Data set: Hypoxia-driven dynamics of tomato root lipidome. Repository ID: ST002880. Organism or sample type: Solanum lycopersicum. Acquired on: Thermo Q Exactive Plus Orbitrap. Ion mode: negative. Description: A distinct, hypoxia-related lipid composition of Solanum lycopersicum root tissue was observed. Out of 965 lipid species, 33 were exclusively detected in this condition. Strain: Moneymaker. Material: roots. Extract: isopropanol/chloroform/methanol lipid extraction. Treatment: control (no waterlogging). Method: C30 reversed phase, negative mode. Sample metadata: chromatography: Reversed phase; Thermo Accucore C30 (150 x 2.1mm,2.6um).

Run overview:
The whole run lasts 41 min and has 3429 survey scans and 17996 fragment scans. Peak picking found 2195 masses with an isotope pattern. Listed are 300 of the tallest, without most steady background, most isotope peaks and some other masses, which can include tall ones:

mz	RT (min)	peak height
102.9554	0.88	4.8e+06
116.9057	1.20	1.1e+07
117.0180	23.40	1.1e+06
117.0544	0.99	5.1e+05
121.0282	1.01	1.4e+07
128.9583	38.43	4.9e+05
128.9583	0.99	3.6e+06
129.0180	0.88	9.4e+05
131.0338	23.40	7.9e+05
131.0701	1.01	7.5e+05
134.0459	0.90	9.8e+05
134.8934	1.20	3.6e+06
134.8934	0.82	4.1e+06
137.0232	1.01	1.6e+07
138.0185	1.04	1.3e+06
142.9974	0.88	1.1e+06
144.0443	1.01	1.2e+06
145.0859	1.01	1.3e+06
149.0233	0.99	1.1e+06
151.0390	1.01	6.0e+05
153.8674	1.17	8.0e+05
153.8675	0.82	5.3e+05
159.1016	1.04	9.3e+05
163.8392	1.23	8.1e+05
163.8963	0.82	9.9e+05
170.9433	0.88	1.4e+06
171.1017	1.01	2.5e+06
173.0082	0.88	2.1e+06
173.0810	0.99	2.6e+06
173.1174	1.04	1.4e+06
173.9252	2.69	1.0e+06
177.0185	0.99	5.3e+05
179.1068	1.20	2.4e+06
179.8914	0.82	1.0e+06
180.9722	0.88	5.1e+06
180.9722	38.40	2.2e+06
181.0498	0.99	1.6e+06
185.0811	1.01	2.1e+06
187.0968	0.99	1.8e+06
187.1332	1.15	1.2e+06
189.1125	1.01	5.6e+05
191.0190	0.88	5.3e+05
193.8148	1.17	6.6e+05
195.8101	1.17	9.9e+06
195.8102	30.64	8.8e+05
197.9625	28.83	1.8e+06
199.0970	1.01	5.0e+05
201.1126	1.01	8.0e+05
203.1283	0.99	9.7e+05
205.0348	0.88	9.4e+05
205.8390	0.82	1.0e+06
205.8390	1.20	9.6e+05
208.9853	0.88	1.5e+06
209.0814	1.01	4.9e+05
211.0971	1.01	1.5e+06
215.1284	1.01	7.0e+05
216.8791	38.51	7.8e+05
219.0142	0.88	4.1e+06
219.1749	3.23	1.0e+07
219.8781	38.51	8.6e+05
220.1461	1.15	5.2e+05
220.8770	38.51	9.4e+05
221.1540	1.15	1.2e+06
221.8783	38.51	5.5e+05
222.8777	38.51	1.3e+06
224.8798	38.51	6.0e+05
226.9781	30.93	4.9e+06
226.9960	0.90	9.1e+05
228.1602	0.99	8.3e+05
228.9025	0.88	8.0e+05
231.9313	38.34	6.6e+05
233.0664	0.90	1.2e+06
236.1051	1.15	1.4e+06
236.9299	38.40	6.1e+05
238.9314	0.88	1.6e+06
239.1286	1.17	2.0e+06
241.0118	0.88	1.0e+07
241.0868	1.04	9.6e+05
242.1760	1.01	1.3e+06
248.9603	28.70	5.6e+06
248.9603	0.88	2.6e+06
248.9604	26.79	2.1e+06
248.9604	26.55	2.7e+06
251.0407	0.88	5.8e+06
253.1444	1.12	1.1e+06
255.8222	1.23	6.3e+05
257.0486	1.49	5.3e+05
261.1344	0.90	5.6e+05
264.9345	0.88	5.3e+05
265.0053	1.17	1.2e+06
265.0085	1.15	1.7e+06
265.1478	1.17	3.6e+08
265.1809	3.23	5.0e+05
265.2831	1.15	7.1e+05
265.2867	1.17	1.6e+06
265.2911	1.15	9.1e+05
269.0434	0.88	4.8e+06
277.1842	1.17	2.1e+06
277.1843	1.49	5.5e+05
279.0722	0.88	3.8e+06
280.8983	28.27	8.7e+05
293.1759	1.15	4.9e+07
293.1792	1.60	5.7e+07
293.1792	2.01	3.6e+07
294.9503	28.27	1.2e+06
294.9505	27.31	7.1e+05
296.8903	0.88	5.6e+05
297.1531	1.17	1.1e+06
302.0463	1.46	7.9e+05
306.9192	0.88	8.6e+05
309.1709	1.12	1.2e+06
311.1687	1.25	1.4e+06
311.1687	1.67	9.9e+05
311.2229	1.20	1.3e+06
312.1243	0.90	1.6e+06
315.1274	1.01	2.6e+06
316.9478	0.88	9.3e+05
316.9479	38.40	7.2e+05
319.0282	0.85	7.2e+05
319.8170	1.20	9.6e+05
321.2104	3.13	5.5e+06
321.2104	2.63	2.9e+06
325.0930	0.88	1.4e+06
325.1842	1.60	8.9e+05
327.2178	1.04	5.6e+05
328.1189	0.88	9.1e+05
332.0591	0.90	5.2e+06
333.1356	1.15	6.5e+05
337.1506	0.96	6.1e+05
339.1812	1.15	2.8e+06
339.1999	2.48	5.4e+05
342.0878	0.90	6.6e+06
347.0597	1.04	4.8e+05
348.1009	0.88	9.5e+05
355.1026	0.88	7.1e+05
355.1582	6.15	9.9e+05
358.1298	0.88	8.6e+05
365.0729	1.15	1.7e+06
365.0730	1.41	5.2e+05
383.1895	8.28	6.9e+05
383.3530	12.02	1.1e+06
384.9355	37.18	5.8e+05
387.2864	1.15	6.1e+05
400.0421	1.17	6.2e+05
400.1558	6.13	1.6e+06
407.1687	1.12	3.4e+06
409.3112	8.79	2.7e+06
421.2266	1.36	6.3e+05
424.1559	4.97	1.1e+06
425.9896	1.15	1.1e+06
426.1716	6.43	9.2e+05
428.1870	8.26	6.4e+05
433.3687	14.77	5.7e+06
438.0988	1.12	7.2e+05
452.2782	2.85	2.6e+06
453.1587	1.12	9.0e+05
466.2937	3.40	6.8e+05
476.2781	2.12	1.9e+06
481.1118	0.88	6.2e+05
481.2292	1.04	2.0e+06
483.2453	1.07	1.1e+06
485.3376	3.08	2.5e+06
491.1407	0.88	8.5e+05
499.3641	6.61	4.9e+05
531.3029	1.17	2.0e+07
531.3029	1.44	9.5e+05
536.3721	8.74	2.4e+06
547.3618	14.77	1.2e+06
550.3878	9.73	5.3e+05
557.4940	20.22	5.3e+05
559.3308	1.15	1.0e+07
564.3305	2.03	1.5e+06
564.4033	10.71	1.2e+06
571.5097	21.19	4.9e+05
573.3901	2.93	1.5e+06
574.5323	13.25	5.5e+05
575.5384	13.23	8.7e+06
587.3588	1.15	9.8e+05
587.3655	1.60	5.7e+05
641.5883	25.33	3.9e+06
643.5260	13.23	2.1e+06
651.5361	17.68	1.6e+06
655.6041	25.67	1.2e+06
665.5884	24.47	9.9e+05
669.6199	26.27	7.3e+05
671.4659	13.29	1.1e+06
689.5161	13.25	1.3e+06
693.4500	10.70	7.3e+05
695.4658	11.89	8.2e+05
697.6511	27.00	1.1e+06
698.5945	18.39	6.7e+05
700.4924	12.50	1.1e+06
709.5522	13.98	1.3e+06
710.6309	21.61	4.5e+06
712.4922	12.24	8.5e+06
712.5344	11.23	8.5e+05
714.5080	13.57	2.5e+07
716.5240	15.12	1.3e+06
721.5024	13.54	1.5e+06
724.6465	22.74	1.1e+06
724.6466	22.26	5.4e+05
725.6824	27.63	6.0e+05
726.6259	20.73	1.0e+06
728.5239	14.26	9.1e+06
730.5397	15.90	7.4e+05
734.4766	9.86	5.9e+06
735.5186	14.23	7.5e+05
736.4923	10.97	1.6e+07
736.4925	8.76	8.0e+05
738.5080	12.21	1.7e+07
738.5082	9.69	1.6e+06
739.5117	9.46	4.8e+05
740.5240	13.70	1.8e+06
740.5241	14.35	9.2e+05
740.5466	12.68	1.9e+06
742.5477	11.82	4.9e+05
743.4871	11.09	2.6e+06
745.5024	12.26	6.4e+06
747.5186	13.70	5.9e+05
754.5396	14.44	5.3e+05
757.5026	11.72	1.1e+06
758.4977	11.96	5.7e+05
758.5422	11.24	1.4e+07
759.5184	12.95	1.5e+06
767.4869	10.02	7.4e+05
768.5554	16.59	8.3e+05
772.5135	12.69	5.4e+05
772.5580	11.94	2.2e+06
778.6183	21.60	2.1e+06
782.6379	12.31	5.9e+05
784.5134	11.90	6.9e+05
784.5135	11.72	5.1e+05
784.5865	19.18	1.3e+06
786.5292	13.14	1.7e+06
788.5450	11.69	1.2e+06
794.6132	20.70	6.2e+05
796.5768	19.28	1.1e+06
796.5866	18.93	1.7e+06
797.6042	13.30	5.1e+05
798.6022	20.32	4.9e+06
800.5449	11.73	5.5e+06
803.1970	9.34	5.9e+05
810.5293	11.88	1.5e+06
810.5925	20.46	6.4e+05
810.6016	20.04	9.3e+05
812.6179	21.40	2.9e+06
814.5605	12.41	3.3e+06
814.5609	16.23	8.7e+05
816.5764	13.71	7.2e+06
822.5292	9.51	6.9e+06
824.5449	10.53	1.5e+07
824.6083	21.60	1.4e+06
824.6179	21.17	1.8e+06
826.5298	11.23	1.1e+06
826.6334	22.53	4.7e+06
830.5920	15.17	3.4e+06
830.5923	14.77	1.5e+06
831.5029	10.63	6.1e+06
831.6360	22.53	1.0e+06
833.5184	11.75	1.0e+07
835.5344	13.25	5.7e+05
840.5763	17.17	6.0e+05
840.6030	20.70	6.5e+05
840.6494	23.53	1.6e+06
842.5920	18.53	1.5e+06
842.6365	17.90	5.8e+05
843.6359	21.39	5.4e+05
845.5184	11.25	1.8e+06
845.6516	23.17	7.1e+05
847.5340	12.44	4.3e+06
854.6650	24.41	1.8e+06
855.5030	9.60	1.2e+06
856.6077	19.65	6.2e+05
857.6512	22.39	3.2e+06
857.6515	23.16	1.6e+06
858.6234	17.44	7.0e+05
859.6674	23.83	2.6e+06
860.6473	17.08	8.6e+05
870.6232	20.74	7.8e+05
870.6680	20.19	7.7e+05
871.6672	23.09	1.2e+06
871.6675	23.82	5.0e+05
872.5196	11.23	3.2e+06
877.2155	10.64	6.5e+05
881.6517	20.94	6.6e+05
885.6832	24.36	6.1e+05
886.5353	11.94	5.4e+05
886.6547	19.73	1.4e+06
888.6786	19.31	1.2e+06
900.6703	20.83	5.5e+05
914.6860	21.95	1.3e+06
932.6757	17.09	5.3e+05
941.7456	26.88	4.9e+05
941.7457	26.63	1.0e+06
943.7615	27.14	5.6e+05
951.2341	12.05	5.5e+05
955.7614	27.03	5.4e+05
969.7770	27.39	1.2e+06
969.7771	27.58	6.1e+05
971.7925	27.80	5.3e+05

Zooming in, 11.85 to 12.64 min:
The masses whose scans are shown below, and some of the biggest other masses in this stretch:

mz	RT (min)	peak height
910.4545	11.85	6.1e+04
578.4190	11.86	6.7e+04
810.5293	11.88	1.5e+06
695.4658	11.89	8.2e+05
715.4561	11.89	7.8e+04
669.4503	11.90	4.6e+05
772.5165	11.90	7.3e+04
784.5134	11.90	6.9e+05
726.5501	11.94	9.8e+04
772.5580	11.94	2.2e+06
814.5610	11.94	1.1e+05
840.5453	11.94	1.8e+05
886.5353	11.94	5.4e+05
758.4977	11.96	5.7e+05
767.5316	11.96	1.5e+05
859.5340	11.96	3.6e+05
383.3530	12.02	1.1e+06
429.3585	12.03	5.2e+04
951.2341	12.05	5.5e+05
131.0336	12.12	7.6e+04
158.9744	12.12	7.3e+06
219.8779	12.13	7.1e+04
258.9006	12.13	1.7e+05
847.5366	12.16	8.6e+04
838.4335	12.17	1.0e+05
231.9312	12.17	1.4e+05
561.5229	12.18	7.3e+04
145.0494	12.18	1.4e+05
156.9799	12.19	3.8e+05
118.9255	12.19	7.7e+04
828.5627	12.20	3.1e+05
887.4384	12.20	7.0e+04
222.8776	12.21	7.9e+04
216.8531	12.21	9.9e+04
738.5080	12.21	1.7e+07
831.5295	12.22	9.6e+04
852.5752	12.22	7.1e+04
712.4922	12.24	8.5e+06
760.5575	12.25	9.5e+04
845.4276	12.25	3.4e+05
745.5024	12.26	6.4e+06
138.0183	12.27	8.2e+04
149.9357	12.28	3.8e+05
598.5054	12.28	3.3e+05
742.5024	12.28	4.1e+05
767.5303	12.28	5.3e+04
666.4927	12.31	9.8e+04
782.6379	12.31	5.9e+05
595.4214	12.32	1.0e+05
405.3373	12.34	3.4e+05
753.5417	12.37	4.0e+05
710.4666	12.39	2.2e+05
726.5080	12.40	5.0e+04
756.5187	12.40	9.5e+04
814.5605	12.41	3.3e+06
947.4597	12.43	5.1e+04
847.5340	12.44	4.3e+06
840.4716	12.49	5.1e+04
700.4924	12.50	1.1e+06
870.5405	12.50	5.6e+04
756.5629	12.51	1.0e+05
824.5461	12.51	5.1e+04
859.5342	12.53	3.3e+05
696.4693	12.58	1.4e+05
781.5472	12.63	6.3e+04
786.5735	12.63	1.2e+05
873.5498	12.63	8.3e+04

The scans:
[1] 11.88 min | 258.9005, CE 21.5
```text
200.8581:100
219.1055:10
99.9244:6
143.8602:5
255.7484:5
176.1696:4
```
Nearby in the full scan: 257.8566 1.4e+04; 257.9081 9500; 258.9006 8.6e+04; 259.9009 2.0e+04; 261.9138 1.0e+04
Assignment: Likely inorganic or metal-containing ion.

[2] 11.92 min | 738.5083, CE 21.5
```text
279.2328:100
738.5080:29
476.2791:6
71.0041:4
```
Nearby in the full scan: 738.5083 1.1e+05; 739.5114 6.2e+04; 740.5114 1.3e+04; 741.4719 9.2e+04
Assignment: [M-H]- of PE 18:2_18:2, C41H74NO8P (rule-based lipid annotation). Double-bond positions are not determined.
Peak assignments: 738.5080 precursor; 476.2791 C23H43NO7P-; 279.2328 C18H31O2-

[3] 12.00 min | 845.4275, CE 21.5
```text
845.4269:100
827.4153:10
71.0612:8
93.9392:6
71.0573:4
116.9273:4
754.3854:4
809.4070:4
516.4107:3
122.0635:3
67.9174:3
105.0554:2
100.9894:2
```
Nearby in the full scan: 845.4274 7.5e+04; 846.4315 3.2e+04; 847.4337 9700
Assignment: Mass differences fit H2O to 827.4153, 2 H2O to 809.4070.

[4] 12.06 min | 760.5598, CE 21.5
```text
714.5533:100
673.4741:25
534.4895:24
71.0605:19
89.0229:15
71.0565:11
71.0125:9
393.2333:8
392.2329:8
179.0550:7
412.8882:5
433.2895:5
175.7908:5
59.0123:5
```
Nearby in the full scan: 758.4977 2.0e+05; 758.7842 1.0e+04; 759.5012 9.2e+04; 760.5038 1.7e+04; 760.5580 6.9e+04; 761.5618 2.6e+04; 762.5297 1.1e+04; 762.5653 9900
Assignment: Ion formula C41H78NO11-; adduct and structure open.
Peak assignments: 714.5533 C40H76NO9-; 534.4895 C34H64NO3-; 179.0550 C6H11O6-

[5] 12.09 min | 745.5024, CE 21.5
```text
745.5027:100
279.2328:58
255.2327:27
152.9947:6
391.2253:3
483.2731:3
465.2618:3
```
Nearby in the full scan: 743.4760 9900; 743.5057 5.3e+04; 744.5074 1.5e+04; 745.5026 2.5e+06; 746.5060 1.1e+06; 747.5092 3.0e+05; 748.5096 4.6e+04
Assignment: Level 3: PG 16:0_18:2 | C40H75O10P | [M-H]-.
Peak assignments: 745.5027 precursor; 483.2731 C22H44O9P-; 465.2618 C22H42O8P-; 391.2253 C19H36O6P-; 279.2328 C18H31O2-; 255.2327 C16H31O2-

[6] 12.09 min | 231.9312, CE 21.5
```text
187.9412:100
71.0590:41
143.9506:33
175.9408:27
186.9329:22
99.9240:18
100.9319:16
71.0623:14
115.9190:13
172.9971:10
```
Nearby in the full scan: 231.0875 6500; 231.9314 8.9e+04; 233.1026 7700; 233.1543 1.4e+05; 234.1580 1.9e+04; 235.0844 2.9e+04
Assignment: Likely inorganic or metal-containing ion.

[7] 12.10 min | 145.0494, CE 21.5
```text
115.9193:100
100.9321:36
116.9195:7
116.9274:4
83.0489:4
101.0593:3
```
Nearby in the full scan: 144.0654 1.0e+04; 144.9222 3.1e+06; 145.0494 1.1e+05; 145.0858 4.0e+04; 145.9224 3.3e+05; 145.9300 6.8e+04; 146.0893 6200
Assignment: Likely inorganic or metal-containing ion. The spectrum may be mixed.

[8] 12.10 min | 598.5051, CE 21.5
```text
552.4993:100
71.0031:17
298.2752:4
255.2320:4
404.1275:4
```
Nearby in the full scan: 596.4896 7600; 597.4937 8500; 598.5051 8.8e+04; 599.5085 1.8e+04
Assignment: Ion formula C35H68NO6-; adduct and structure open. Class: Sphingolipids.
Peak assignments: 552.4993 C34H66NO4-

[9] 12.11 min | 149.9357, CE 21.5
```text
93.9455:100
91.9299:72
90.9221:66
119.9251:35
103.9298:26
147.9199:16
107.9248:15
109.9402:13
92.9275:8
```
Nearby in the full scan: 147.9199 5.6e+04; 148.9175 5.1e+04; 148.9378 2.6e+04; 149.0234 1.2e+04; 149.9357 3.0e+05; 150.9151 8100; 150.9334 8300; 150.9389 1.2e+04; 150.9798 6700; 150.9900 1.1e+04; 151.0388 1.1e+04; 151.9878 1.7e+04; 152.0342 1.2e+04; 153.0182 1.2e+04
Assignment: Likely inorganic or metal-containing ion.

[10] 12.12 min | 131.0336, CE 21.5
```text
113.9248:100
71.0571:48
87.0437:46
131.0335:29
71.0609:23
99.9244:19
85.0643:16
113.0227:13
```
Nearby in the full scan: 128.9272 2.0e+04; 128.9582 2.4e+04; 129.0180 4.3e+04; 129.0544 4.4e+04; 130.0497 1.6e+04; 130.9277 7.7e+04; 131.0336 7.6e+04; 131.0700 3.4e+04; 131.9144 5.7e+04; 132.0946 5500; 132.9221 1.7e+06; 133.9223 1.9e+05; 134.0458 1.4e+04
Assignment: Mass differences fit CO2 to 87.0437. The spectrum may be mixed.

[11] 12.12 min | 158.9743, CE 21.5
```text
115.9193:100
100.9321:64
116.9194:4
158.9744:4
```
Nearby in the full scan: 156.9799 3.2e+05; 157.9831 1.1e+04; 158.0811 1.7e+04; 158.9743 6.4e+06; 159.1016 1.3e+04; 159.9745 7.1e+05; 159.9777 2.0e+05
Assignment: Likely inorganic or metal-containing ion.

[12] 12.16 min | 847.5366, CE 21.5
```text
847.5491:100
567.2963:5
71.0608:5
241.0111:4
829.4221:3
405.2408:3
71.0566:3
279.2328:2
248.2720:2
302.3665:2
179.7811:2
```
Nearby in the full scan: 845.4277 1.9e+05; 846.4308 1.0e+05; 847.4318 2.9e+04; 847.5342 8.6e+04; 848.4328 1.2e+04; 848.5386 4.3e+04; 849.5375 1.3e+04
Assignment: Ion formula C44H80O13P-; adduct and structure open. A better scan would help confirm this.

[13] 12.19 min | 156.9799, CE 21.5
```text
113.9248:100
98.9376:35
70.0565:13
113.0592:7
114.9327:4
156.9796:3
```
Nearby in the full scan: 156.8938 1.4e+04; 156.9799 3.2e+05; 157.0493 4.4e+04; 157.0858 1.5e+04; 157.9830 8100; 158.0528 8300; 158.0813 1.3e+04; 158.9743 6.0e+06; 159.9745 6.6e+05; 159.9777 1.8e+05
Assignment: Likely inorganic or metal-containing ion.

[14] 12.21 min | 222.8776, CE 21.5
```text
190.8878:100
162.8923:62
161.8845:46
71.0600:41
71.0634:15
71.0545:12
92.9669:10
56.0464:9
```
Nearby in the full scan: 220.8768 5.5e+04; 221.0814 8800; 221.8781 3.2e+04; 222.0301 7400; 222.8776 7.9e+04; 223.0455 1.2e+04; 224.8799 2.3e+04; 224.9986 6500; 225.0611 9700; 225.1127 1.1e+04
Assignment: Likely inorganic or metal-containing ion.

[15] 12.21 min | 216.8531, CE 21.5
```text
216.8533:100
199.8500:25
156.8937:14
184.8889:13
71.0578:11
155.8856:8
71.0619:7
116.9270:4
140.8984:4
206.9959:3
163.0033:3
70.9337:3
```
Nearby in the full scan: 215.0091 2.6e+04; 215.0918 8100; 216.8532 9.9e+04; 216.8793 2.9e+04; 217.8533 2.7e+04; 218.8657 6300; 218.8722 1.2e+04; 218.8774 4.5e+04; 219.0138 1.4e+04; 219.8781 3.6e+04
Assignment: Likely inorganic or metal-containing ion.

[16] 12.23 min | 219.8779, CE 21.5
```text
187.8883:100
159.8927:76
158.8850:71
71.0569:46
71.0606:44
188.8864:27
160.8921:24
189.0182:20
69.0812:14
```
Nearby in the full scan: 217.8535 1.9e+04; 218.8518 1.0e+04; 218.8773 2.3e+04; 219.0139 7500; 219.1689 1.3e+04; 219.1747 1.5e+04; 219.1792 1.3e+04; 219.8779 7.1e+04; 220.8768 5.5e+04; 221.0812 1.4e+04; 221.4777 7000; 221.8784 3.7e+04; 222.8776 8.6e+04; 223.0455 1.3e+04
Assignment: Likely inorganic or metal-containing ion.

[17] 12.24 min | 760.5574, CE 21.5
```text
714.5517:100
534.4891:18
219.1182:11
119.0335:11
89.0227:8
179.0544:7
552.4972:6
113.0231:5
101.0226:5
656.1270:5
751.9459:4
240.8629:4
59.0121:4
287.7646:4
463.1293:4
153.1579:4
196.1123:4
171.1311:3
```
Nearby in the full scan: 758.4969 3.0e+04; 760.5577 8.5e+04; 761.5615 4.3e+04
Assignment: Ion formula C41H78NO11-; adduct and structure open. Class: Sphingolipids.
Peak assignments: 714.5517 C40H76NO9-; 534.4891 C34H64NO3-; 219.1182 C17H15-

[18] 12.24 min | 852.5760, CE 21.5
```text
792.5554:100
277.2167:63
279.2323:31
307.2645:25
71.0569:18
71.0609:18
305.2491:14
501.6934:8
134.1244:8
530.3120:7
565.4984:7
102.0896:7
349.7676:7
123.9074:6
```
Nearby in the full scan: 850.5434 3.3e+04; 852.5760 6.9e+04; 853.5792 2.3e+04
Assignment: phosphatidylcholine; PC 38:5; C46H82NO8P; [M+HCOO]-.
Peak assignments: 792.5554 C45H79NO8P-; 565.4984 C39H65O2-; 530.3120 C30H44NO7-; 307.2645 C20H35O2-; 305.2491 C20H33O2-; 279.2323 C18H31O2-; 277.2167 C18H29O2-

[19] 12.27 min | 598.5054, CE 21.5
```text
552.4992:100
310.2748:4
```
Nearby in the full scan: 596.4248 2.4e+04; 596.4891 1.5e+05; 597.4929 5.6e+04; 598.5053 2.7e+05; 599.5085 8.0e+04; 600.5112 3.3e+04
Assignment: Ion formula C35H68NO6-; adduct and structure open. Class: Sphingolipids.
Peak assignments: 552.4992 C34H66NO4-

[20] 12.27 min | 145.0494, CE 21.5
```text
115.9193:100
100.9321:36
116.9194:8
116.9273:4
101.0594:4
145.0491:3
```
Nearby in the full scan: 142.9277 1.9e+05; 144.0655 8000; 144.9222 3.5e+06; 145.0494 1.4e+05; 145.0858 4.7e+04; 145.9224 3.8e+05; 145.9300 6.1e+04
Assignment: Likely inorganic or metal-containing ion. The spectrum may be mixed.

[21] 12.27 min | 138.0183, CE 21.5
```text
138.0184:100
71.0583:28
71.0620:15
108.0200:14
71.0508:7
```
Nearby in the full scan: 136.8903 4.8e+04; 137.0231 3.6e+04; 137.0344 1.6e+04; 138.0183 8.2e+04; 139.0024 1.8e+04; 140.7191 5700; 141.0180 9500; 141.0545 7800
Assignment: Likely inorganic or metal-containing ion. A better scan would help confirm this.

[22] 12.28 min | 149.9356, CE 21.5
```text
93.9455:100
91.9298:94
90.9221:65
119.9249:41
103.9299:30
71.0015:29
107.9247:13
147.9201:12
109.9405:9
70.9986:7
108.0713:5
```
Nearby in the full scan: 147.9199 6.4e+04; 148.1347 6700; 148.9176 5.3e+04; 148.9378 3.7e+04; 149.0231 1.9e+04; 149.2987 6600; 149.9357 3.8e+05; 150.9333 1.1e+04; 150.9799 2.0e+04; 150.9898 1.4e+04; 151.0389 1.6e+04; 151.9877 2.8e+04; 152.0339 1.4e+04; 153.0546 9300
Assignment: Likely inorganic or metal-containing ion.

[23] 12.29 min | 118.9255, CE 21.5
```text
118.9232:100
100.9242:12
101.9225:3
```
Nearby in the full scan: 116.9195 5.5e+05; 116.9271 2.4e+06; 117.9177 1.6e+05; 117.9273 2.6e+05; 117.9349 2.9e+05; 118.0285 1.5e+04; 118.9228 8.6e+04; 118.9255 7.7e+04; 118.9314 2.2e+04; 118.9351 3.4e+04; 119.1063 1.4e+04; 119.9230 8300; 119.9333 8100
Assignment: Likely inorganic or metal-containing ion. A better scan would help confirm this. The spectrum may be mixed.

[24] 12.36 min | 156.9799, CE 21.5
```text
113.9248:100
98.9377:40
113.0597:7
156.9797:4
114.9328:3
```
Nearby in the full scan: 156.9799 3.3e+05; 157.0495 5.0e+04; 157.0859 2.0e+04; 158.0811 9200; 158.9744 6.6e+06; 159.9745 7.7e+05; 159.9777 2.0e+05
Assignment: Likely inorganic or metal-containing ion.

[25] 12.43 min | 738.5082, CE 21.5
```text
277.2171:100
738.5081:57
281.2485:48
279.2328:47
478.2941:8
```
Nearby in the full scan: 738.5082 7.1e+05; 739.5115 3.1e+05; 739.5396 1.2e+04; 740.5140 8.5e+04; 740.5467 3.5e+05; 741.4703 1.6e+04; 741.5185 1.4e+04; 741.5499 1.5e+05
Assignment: [M-H]- of PE 36:4, C41H74NO8P (rule-based lipid annotation).
Peak assignments: 738.5081 precursor; 478.2941 C23H45NO7P-; 281.2485 C18H33O2-; 279.2328 C18H31O2-; 277.2171 C18H29O2-

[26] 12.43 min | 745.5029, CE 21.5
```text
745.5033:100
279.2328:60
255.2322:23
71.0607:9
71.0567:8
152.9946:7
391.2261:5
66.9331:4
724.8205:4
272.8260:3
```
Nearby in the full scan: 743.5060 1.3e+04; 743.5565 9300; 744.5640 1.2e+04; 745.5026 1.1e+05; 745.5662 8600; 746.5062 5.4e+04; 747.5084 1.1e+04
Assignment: phosphatidylglycerol (or its isomer BMP); PG 16:0_18:2; C40H75O10P; [M-H]-.
Peak assignments: 745.5033 precursor; 391.2261 C19H36O6P-; 279.2328 C18H31O2-; 255.2322 C16H31O2-

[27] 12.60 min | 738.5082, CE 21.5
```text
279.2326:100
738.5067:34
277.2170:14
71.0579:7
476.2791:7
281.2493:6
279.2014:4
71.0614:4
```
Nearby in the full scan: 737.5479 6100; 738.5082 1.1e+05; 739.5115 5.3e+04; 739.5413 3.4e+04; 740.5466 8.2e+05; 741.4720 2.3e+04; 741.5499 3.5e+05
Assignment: Ion C41H73NO8P-, likely [M-H]- of C41H74NO8P; structure open. Class: Glycerophospholipids.
Peak assignments: 738.5067 precursor; 476.2791 C23H43NO7P-; 281.2493 C18H33O2-; 279.2326 C18H31O2-; 277.2170 C18H29O2-

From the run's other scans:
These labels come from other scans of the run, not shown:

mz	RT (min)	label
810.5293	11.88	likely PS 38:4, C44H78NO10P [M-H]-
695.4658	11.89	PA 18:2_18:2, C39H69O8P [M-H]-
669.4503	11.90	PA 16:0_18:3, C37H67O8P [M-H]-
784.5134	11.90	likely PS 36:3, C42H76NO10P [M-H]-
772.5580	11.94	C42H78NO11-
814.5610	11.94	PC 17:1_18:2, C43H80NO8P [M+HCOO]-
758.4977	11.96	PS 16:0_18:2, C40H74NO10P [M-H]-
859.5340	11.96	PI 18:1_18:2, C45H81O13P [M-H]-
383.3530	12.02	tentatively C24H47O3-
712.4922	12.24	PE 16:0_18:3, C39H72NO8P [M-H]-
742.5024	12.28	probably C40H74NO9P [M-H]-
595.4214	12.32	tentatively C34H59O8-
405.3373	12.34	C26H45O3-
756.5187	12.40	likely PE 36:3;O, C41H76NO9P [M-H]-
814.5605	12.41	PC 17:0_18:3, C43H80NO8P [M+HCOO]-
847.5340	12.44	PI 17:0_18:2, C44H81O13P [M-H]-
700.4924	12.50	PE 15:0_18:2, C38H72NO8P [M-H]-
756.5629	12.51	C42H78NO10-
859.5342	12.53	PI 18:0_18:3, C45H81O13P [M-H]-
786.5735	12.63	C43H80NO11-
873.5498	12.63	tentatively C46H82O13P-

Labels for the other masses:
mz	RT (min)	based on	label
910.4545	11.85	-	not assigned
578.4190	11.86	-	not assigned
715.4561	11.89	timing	probably [M+HCOO]- of the molecule that gives 669.4503 (PA 16:0_18:3)
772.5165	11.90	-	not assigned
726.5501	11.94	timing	probably [M-H]- of the molecule that gives 772.5580 (C41H77NO9)
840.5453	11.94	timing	probably [M+HCOO+HCOONa]- of the molecule that gives 772.5580 (C41H77NO9)
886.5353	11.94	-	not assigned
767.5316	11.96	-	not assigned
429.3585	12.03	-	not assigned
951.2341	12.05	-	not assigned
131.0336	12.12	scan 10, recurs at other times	not assigned (perhaps background, or a peak's tail)
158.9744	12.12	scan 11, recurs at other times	probably an inorganic or metal-containing ion (perhaps background, or a peak's tail)
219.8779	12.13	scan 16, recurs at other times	probably an inorganic or metal-containing ion (perhaps background, or a peak's tail)
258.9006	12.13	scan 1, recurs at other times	probably an inorganic or metal-containing ion (perhaps background, or a peak's tail)
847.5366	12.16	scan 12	probably C44H80O13P-
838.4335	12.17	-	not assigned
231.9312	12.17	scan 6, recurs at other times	probably an inorganic or metal-containing ion (perhaps background, or a peak's tail)
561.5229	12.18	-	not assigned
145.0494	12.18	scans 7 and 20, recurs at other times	probably an inorganic or metal-containing ion (perhaps background, or a peak's tail)
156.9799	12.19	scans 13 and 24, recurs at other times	probably an inorganic or metal-containing ion (perhaps background, or a peak's tail)
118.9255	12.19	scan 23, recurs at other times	probably an inorganic or metal-containing ion (perhaps background, or a peak's tail)
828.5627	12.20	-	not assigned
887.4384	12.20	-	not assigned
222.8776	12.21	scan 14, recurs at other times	probably an inorganic or metal-containing ion (perhaps background, or a peak's tail)
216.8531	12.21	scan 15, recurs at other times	probably an inorganic or metal-containing ion (perhaps background, or a peak's tail)
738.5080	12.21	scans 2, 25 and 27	PE 18:2_18:2, C41H74NO8P [M-H]-
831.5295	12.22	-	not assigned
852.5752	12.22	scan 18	PC 38:5, C46H82NO8P [M+HCOO]-
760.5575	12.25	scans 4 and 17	C41H78NO11-
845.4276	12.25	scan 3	not assigned
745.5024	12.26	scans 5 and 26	PG 16:0_18:2 or its isomer BMP, C40H75O10P [M-H]-
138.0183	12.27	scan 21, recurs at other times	probably an inorganic or metal-containing ion (perhaps background, or a peak's tail)
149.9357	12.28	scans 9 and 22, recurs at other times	probably an inorganic or metal-containing ion (perhaps background, or a peak's tail)
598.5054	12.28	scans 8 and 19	C35H68NO6-
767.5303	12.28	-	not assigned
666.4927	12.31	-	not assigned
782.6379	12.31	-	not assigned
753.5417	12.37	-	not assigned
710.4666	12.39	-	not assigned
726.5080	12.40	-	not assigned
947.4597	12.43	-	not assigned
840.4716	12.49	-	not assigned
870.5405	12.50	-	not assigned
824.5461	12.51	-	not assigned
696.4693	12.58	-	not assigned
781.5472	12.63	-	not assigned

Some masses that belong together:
- At 11.90 min, 2 masses probably come from one molecule, PA 16:0_18:3 (C37H67O8P): 669.4503 [M-H]- and 715.4561 [M+HCOO]-.
- At 11.94 min, 3 masses probably come from one molecule, C41H77NO9: 772.5580 [M+HCOO]-, 726.5501 [M-H]- and 840.5453 [M+HCOO+HCOONa]-.